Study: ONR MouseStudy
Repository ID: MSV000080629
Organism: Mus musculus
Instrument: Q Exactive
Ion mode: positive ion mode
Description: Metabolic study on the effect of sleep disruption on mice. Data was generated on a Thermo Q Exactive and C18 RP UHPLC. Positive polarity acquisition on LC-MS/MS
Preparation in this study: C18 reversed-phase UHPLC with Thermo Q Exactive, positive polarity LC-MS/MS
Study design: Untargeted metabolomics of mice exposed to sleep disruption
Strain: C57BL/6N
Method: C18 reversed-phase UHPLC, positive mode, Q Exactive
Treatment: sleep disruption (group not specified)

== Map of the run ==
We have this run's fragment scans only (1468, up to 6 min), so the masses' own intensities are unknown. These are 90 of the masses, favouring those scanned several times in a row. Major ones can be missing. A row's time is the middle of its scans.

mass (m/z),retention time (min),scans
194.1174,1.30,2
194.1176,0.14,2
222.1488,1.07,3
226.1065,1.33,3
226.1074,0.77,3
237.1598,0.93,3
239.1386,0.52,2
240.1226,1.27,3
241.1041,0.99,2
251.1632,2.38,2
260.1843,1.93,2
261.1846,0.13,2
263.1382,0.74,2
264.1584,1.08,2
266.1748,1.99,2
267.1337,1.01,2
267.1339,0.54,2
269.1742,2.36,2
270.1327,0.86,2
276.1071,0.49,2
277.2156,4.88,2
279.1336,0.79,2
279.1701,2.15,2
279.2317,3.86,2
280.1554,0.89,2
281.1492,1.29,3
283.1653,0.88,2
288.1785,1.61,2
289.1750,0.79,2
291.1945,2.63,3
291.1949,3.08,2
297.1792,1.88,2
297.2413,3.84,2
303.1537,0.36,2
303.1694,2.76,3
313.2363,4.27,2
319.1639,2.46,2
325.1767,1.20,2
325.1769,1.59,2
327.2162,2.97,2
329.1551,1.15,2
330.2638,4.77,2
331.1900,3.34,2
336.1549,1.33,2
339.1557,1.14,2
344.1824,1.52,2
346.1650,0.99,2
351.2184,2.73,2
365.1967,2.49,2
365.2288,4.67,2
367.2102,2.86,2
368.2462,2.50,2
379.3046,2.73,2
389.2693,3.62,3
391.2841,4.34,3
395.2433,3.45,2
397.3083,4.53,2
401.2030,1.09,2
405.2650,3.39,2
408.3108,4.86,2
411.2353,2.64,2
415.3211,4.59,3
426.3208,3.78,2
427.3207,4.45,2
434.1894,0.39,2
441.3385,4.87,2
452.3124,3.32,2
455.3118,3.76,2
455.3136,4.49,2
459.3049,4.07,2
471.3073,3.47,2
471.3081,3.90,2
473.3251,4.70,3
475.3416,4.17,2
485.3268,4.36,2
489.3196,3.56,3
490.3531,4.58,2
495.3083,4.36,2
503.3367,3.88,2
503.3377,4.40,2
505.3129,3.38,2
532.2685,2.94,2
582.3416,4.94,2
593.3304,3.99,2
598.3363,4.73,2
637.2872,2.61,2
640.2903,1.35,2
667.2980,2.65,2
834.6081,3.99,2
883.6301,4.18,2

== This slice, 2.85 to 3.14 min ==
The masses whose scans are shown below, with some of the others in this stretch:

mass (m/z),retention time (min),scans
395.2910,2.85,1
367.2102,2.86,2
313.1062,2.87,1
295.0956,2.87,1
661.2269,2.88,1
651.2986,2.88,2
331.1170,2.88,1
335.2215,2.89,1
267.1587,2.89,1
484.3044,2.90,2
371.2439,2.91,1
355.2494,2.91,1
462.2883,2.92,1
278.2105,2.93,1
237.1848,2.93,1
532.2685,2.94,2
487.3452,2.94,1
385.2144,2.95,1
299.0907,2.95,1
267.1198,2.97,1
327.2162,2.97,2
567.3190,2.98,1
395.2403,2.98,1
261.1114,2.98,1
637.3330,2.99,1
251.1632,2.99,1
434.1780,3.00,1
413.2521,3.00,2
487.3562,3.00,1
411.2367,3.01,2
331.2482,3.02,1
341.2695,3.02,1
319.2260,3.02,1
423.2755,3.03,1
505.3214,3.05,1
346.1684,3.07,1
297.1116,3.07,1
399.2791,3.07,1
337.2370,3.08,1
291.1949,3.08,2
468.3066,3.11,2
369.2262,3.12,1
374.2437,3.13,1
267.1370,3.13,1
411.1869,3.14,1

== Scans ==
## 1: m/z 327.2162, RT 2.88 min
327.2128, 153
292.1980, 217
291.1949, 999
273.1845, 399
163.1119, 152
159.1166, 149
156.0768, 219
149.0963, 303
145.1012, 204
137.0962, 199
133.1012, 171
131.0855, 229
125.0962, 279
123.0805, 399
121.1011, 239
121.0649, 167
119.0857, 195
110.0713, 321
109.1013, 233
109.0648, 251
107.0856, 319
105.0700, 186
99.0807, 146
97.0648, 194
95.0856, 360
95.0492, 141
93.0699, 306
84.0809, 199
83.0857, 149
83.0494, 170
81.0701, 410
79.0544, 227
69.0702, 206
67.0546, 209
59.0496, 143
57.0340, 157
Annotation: Neutral losses: 2 H2O to 291.1949, 3 H2O to 273.1845. Fragments with one fitting formula: 163.1119 C11H15O+, 149.0963 C10H13O+, 137.0962 C9H13O+, 125.0962 C8H13O+, 123.0805 C8H11O+, 121.0649 C8H9O+, 119.0857 C9H11+, 109.1013 C8H13+, 107.0856 C8H11+, 105.0700 C8H9+, 99.0807 C6H11O+, 97.0648 C6H9O+, 95.0856 C7H11+, 95.0492 C6H7O+, 93.0699 C7H9+, 84.0809 C5H10N+, 83.0857 C6H11+, 83.0494 C5H7O+, 81.0701 C6H9+, 79.0544 C6H7+, 69.0702 C5H9+, 67.0546 C5H7+, 59.0496 C3H7O+, 57.0340 C3H5O+.

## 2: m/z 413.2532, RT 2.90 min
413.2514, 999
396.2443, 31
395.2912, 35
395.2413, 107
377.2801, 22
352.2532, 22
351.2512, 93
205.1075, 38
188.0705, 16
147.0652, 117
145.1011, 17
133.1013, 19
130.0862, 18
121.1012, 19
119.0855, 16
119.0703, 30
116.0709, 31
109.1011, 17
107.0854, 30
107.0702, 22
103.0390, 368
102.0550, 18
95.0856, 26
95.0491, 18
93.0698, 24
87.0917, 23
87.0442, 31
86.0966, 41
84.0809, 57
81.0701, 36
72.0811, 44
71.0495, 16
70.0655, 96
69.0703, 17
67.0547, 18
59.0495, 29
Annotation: Fragments with one fitting formula: 119.0703 C5H11O3+, 116.0709 C5H10NO2+, 107.0854 C8H11+, 107.0702 C4H11O3+, 103.0390 C4H7O3+, 95.0856 C7H11+, 93.0698 C7H9+, 87.0917 C4H11N2+, 87.0442 C4H7O2+, 86.0966 C5H12N+, 84.0809 C5H10N+, 81.0701 C6H9+, 72.0811 C4H10N+, 70.0655 C4H8N+, 59.0495 C3H7O+.

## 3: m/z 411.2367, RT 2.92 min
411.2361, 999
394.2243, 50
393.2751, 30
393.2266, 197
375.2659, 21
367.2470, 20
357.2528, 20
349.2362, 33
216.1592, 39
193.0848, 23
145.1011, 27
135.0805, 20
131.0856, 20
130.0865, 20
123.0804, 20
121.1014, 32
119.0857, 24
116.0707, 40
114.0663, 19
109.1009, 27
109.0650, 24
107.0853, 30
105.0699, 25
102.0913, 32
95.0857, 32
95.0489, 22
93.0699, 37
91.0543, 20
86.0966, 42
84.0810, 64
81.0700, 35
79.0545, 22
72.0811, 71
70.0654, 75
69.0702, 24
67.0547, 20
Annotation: Neutral losses: H2O to 393.2266, CO2 to 367.2470. Fragments with one fitting formula: 145.1011 C11H13+, 135.0805 C9H11O+, 131.0856 C10H11+, 130.0865 C6H12NO2+, 119.0857 C9H11+, 116.0707 C5H10NO2+, 109.1009 C8H13+, 109.0650 C7H9O+, 107.0853 C8H11+, 105.0699 C8H9+, 95.0857 C7H11+, 93.0699 C7H9+, 91.0543 C7H7+, 86.0966 C5H12N+, 84.0810 C5H10N+, 81.0700 C6H9+, 79.0545 C6H7+, 72.0811 C4H10N+, 70.0654 C4H8N+, 69.0702 C5H9+, 67.0547 C5H7+. Candidate ion formulas, none certain: C23H31N4O3+ 0.12.

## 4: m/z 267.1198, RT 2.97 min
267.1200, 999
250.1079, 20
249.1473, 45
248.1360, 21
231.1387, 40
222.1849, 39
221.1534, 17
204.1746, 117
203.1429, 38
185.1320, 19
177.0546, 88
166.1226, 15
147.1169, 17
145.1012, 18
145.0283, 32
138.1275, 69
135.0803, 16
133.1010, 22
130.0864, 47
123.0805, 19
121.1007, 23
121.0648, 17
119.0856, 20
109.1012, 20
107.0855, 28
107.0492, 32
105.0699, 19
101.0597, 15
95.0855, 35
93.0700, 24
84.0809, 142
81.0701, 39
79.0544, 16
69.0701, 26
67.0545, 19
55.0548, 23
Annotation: Fragments with one fitting formula: 130.0864 C6H12NO2+, 123.0805 C8H11O+, 109.1012 C8H13+, 107.0855 C8H11+, 105.0699 C8H9+, 95.0855 C7H11+, 93.0700 C7H9+, 84.0809 C5H10N+, 81.0701 C6H9+, 79.0544 C6H7+, 69.0701 C5H9+, 67.0545 C5H7+, 55.0548 C4H7+.

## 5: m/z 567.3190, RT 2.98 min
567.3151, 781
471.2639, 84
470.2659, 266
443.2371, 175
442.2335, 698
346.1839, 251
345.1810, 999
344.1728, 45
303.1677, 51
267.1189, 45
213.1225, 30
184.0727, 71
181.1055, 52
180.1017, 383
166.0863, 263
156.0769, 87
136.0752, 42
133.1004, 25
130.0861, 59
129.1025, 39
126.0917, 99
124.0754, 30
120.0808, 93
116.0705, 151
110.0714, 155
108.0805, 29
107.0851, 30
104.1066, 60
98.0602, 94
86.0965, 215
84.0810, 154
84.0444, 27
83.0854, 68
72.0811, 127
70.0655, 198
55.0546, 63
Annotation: Fragments with one fitting formula: 126.0917 C7H12NO+, 120.0808 C8H10N+, 116.0705 C5H10NO2+, 104.1066 C5H14NO+, 98.0602 C5H8NO+, 86.0965 C5H12N+, 84.0810 C5H10N+, 83.0854 C6H11+, 72.0811 C4H10N+, 70.0655 C4H8N+, 55.0546 C4H7+.

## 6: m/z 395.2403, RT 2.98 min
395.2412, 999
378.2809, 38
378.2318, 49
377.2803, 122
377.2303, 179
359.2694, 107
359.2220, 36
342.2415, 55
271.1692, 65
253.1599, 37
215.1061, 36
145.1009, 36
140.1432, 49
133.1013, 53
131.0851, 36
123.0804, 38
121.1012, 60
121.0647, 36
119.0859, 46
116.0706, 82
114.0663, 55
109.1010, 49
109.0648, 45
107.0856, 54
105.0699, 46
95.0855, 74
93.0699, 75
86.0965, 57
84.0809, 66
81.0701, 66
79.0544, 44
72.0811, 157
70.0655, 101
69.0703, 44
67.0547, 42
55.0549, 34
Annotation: Neutral losses: H2O to 377.2303. Fragments with one fitting formula: 145.1009 C11H13+, 140.1432 C9H18N+, 131.0851 C10H11+, 119.0859 C9H11+, 116.0706 C5H10NO2+, 109.1010 C8H13+, 109.0648 C7H9O+, 107.0856 C8H11+, 105.0699 C8H9+, 95.0855 C7H11+, 93.0699 C7H9+, 86.0965 C5H12N+, 84.0809 C5H10N+, 81.0701 C6H9+, 79.0544 C6H7+, 72.0811 C4H10N+, 70.0655 C4H8N+, 69.0703 C5H9+, 67.0547 C5H7+, 55.0549 C4H7+.

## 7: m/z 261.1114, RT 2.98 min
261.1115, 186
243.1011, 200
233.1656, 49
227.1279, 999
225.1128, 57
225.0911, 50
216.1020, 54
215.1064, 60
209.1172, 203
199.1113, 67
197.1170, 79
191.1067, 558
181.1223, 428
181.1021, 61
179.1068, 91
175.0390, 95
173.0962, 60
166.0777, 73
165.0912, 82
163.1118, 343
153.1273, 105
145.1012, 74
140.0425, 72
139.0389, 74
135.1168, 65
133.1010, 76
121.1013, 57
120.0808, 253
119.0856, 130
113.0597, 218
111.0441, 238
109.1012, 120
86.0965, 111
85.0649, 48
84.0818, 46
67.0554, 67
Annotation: Neutral losses: H2O to 243.1011. Fragments with one fitting formula: 163.1118 C11H15O+, 145.1012 C11H13+, 135.1168 C10H15+, 120.0808 C8H10N+, 119.0856 C9H11+, 113.0597 C6H9O2+, 111.0441 C6H7O2+, 109.1012 C8H13+, 86.0965 C5H12N+.

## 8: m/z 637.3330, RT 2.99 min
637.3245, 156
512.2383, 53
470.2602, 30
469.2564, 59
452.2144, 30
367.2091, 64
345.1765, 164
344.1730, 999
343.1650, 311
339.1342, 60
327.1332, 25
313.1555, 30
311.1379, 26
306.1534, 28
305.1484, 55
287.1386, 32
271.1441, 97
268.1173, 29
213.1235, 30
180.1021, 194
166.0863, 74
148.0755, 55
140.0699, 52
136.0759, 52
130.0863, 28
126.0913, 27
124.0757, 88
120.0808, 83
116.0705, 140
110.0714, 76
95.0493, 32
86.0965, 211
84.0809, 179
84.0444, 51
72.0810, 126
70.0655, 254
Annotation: Ion formula probably C33H45N6O7+. This ion alone may not settle the call.
Annotated peaks: 512.2383 C27H34N3O7+; 367.2091 C16H27N6O4+; 271.1441 C16H19N2O2+; 180.1021 C10H14NO2+; 166.0863 C9H12NO2+; 148.0755 C9H10NO+; 140.0699 C7H10NO2+; 136.0759 C8H10NO+; 124.0757 C7H10NO+; 120.0808 C8H10N+; 116.0705 C5H10NO2+; 110.0714 C5H8N3+; 86.0965 C5H12N+; 84.0809 C5H10N+; 84.0444 C4H6NO+; 72.0810 C4H10N+; 70.0655 C4H8N+

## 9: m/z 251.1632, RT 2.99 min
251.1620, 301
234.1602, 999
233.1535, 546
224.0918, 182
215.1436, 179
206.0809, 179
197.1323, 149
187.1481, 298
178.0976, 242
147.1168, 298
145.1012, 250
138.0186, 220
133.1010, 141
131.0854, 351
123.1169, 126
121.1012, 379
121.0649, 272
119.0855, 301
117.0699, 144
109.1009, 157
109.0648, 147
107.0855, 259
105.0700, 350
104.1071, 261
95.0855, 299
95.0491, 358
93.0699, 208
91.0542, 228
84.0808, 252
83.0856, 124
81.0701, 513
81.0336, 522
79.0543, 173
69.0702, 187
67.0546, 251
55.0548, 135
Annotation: Neutral losses: H2O to 233.1535, 3 H2O to 197.1323, CH2O2 + H2O to 187.1481. Fragments with one fitting formula: 147.1168 C11H15+, 145.1012 C11H13+, 131.0854 C10H11+, 123.1169 C9H15+, 121.0649 C8H9O+, 119.0855 C9H11+, 117.0699 C9H9+, 109.1009 C8H13+, 109.0648 C7H9O+, 107.0855 C8H11+, 105.0700 C8H9+, 104.1071 C5H14NO+, 95.0855 C7H11+, 93.0699 C7H9+, 91.0542 C7H7+, 84.0808 C5H10N+, 83.0856 C6H11+, 81.0701 C6H9+, 81.0336 C5H5O+, 79.0543 C6H7+, 69.0702 C5H9+, 67.0546 C5H7+, 55.0548 C4H7+.

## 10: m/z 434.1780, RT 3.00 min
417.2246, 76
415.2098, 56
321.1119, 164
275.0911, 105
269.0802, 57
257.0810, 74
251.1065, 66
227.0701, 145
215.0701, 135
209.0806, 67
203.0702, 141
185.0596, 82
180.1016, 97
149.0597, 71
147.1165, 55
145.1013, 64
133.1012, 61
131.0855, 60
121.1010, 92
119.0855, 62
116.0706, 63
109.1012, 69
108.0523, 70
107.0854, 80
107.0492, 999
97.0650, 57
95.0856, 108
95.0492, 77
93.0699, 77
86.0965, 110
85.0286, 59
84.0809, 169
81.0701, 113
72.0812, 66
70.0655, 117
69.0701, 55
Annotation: Ion formula probably C22H28NO8+. This scan alone may not settle the call.
Annotated peaks: 321.1119 C20H17O4+; 275.0911 C15H15O5+; 269.0802 C16H13O4+; 257.0810 C15H13O4+; 251.1065 C17H15O2+; 227.0701 C14H11O3+; 215.0701 C13H11O3+; 209.0806 C11H13O4+; 203.0702 C12H11O3+; 185.0596 C12H9O2+; 180.1016 C10H14NO2+; 149.0597 C9H9O2+; 147.1165 C11H15+; 145.1013 C11H13+; 131.0855 C10H11+; 119.0855 C9H11+; 109.1012 C8H13+; 107.0854 C8H11+; 107.0492 C7H7O+; 97.0650 C6H9O+; 95.0856 C7H11+; 95.0492 C6H7O+; 93.0699 C7H9+; 85.0286 C4H5O2+; 81.0701 C6H9+; 69.0701 C5H9+

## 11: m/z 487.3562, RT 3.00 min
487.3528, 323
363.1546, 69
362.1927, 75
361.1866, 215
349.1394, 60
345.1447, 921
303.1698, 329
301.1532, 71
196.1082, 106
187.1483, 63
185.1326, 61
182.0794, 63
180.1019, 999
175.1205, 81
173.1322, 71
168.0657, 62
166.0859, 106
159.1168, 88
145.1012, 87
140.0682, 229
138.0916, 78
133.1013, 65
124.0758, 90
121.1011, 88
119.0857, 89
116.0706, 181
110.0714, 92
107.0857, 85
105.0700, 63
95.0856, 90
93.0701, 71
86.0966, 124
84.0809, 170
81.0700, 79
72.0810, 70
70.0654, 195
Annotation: Fragments with one fitting formula: 173.1322 C13H17+, 168.0657 C8H10NO3+, 159.1168 C12H15+, 145.1012 C11H13+, 138.0916 C8H12NO+, 124.0758 C7H10NO+, 119.0857 C9H11+, 116.0706 C5H10NO2+, 107.0857 C8H11+, 105.0700 C8H9+, 95.0856 C7H11+, 93.0701 C7H9+, 86.0966 C5H12N+, 84.0809 C5H10N+, 81.0700 C6H9+, 72.0810 C4H10N+, 70.0654 C4H8N+.

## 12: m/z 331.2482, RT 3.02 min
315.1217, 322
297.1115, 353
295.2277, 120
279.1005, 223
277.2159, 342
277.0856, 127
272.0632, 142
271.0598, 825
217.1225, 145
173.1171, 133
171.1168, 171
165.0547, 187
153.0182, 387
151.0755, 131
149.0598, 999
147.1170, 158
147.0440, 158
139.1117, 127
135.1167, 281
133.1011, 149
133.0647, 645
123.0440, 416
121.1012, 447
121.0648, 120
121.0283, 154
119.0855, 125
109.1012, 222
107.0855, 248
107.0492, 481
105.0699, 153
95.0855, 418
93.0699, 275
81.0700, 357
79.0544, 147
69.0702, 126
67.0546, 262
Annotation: Ion formula probably C18H35O5+.
Annotated peaks: 295.2277 C18H31O3+ loss of 2 H2O; 277.2159 C18H29O2+ loss of 3 H2O; 173.1171 C9H17O3+; 171.1168 C13H15+; 151.0755 C9H11O2+; 149.0598 C9H9O2+; 147.1170 C11H15+; 139.1117 C9H15O+; 135.1167 C10H15+; 133.0647 C9H9O+; 123.0440 C7H7O2+; 121.0648 C8H9O+; 121.0283 C7H5O2+; 119.0855 C9H11+; 109.1012 C8H13+; 107.0855 C8H11+; 107.0492 C7H7O+; 105.0699 C8H9+; 95.0855 C7H11+; 93.0699 C7H9+; 81.0700 C6H9+; 79.0544 C6H7+; 69.0702 C5H9+; 67.0546 C5H7+

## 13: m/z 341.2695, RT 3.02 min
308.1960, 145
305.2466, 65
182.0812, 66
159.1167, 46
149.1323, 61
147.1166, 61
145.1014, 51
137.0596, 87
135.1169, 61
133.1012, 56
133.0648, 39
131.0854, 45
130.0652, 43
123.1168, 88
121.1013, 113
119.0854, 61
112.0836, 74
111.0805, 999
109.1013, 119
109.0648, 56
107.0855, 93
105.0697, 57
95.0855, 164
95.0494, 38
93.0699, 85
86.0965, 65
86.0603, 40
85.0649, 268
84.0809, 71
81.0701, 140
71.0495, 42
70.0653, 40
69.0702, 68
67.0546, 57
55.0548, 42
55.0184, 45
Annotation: Likely formula C20H36O4 ([M+H]+, ion C20H37O4+).
Annotated peaks: 305.2466 C20H33O2+ loss of 2 H2O; 159.1167 C12H15+; 149.1323 C11H17+; 147.1166 C11H15+; 145.1014 C11H13+; 137.0596 C8H9O2+; 135.1169 C10H15+; 131.0854 C10H11+; 123.1168 C9H15+; 119.0854 C9H11+; 111.0805 C7H11O+; 109.1013 C8H13+; 109.0648 C7H9O+; 107.0855 C8H11+; 105.0697 C8H9+; 95.0855 C7H11+; 93.0699 C7H9+; 85.0649 C5H9O+; 81.0701 C6H9+; 71.0495 C4H7O+; 69.0702 C5H9+; 67.0546 C5H7+; 55.0548 C4H7+; 55.0184 C3H3O+

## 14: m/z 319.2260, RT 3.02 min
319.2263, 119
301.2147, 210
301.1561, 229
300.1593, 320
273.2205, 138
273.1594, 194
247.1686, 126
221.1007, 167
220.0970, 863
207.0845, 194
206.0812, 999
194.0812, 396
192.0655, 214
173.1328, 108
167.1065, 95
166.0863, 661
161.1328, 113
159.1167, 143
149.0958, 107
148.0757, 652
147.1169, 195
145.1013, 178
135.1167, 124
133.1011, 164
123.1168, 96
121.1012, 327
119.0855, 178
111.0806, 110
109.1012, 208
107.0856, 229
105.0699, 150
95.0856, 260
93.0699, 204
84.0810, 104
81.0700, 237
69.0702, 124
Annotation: Neutral losses: H2O to 301.2147, CH2O2 to 273.2205. Fragments with one fitting formula: 173.1328 C13H17+, 161.1328 C12H17+, 159.1167 C12H15+, 147.1169 C11H15+, 145.1013 C11H13+, 135.1167 C10H15+, 123.1168 C9H15+, 119.0855 C9H11+, 111.0806 C7H11O+, 109.1012 C8H13+, 107.0856 C8H11+, 105.0699 C8H9+, 95.0856 C7H11+, 93.0699 C7H9+, 84.0810 C5H10N+, 81.0700 C6H9+, 69.0702 C5H9+.

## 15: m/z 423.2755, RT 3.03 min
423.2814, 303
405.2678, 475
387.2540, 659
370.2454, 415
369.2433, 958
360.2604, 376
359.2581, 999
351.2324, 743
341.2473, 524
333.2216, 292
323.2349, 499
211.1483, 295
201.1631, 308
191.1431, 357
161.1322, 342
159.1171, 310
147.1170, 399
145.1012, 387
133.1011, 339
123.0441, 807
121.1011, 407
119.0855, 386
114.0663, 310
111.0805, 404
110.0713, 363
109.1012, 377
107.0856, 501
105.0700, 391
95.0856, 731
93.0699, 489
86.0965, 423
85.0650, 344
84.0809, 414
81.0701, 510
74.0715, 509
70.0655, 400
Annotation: Neutral losses: 2 H2O to 387.2540, 3 H2O to 369.2433. Fragments with one fitting formula: 161.1322 C12H17+, 159.1171 C12H15+, 147.1170 C11H15+, 145.1012 C11H13+, 123.0441 C7H7O2+, 119.0855 C9H11+, 111.0805 C7H11O+, 109.1012 C8H13+, 107.0856 C8H11+, 105.0700 C8H9+, 95.0856 C7H11+, 93.0699 C7H9+, 86.0965 C5H12N+, 85.0650 C5H9O+, 84.0809 C5H10N+, 81.0701 C6H9+, 74.0715 C2H8N3+, 70.0655 C4H8N+.

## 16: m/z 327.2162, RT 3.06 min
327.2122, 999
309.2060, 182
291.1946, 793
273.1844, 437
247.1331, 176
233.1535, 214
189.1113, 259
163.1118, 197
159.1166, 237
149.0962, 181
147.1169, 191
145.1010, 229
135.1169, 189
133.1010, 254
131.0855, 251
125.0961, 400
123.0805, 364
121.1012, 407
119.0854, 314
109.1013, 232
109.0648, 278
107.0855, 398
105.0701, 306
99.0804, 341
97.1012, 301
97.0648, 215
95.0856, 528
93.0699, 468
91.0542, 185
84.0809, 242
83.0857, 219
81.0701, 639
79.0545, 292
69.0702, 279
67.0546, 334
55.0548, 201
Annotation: Neutral losses: H2O to 309.2060, 2 H2O to 291.1946, 3 H2O to 273.1844. Fragments with one fitting formula: 149.0962 C10H13O+, 147.1169 C11H15+, 135.1169 C10H15+, 123.0805 C8H11O+, 119.0854 C9H11+, 109.1013 C8H13+, 107.0855 C8H11+, 105.0701 C8H9+, 97.1012 C7H13+, 97.0648 C6H9O+, 95.0856 C7H11+, 93.0699 C7H9+, 91.0542 C7H7+, 84.0809 C5H10N+, 83.0857 C6H11+, 81.0701 C6H9+, 79.0545 C6H7+, 69.0702 C5H9+, 67.0546 C5H7+, 55.0548 C4H7+.

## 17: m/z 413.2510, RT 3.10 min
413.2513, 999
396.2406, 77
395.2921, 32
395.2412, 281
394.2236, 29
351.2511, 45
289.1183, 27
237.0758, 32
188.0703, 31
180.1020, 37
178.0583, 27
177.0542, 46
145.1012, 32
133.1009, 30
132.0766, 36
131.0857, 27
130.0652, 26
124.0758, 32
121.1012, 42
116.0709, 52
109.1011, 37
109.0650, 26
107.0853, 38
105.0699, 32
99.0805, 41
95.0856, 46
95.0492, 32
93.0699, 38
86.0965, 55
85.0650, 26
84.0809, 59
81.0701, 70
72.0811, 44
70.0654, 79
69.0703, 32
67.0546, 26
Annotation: Neutral losses: H2O to 395.2412. Fragments with one fitting formula: 145.1012 C11H13+, 131.0857 C10H11+, 130.0652 C9H8N+, 124.0758 C7H10NO+, 116.0709 C5H10NO2+, 109.1011 C8H13+, 109.0650 C7H9O+, 107.0853 C8H11+, 105.0699 C8H9+, 99.0805 C6H11O+, 95.0856 C7H11+, 95.0492 C6H7O+, 93.0699 C7H9+, 86.0965 C5H12N+, 85.0650 C5H9O+, 84.0809 C5H10N+, 81.0701 C6H9+, 72.0811 C4H10N+, 70.0654 C4H8N+, 69.0703 C5H9+, 67.0546 C5H7+.

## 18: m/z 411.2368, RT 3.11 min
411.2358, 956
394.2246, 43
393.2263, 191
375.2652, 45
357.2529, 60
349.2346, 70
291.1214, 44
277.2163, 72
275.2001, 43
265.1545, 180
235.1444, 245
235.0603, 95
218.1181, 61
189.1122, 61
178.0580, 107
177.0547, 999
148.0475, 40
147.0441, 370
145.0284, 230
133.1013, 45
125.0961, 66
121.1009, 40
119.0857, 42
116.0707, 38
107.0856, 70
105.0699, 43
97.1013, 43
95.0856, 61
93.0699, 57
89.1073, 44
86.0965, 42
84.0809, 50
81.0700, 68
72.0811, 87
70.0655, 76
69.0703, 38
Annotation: Ion formula probably C22H35O7+. This scan alone may not settle the call.
Annotated peaks: 411.2358 C22H35O7+ precursor; 393.2263 C22H33O6+ loss of H2O; 277.2163 C18H29O2+; 275.2001 C18H27O2+; 189.1122 C9H17O4+; 177.0547 C10H9O3+; 147.0441 C9H7O2+; 145.0284 C9H5O2+; 125.0961 C8H13O+; 119.0857 C9H11+; 107.0856 C8H11+; 105.0699 C8H9+; 97.1013 C7H13+; 95.0856 C7H11+; 93.0699 C7H9+; 81.0700 C6H9+

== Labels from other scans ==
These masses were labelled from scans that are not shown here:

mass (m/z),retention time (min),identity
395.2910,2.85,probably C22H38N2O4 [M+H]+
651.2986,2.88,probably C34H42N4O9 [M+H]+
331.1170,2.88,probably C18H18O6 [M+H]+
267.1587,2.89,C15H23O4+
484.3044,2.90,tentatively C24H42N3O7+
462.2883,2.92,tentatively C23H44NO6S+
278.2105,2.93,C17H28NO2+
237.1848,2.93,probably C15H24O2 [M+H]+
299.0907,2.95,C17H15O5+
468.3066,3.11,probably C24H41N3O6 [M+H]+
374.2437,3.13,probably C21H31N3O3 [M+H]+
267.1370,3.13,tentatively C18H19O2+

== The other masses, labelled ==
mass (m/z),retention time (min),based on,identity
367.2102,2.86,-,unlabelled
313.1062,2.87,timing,probably [M+H-H2O]+ of the molecule that gives 331.1170 (C18H18O6)
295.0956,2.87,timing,probably [M+H-2H2O]+ of the molecule that gives 331.1170 (C18H18O6)
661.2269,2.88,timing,probably [2M+H]+ of the molecule that gives 331.1170 (C18H18O6)
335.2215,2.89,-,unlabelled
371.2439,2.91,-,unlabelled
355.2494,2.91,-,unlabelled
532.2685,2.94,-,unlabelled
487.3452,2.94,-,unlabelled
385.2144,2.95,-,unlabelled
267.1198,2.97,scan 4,unlabelled
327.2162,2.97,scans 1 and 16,unlabelled
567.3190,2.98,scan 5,unlabelled
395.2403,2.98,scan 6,unlabelled
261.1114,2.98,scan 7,unlabelled
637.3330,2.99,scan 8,tentatively C33H45N6O7+
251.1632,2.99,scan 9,unlabelled
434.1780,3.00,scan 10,tentatively C22H28NO8+
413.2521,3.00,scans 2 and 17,unlabelled
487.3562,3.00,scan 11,unlabelled
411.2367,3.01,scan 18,tentatively C22H35O7+
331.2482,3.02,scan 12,tentatively C18H35O5+
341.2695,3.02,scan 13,probably C20H36O4 [M+H]+
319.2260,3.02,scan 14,unlabelled
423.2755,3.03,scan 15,unlabelled
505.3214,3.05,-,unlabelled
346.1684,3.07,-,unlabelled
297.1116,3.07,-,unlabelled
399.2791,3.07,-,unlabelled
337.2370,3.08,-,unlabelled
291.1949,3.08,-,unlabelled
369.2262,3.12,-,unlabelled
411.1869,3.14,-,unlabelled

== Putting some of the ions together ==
- At 2.88 min, 4 masses probably come from one molecule, C18H18O6: 331.1170 [M+H]+, 313.1062 [M+H-H2O]+, 295.0956 [M+H-2H2O]+ and 661.2269 [2M+H]+.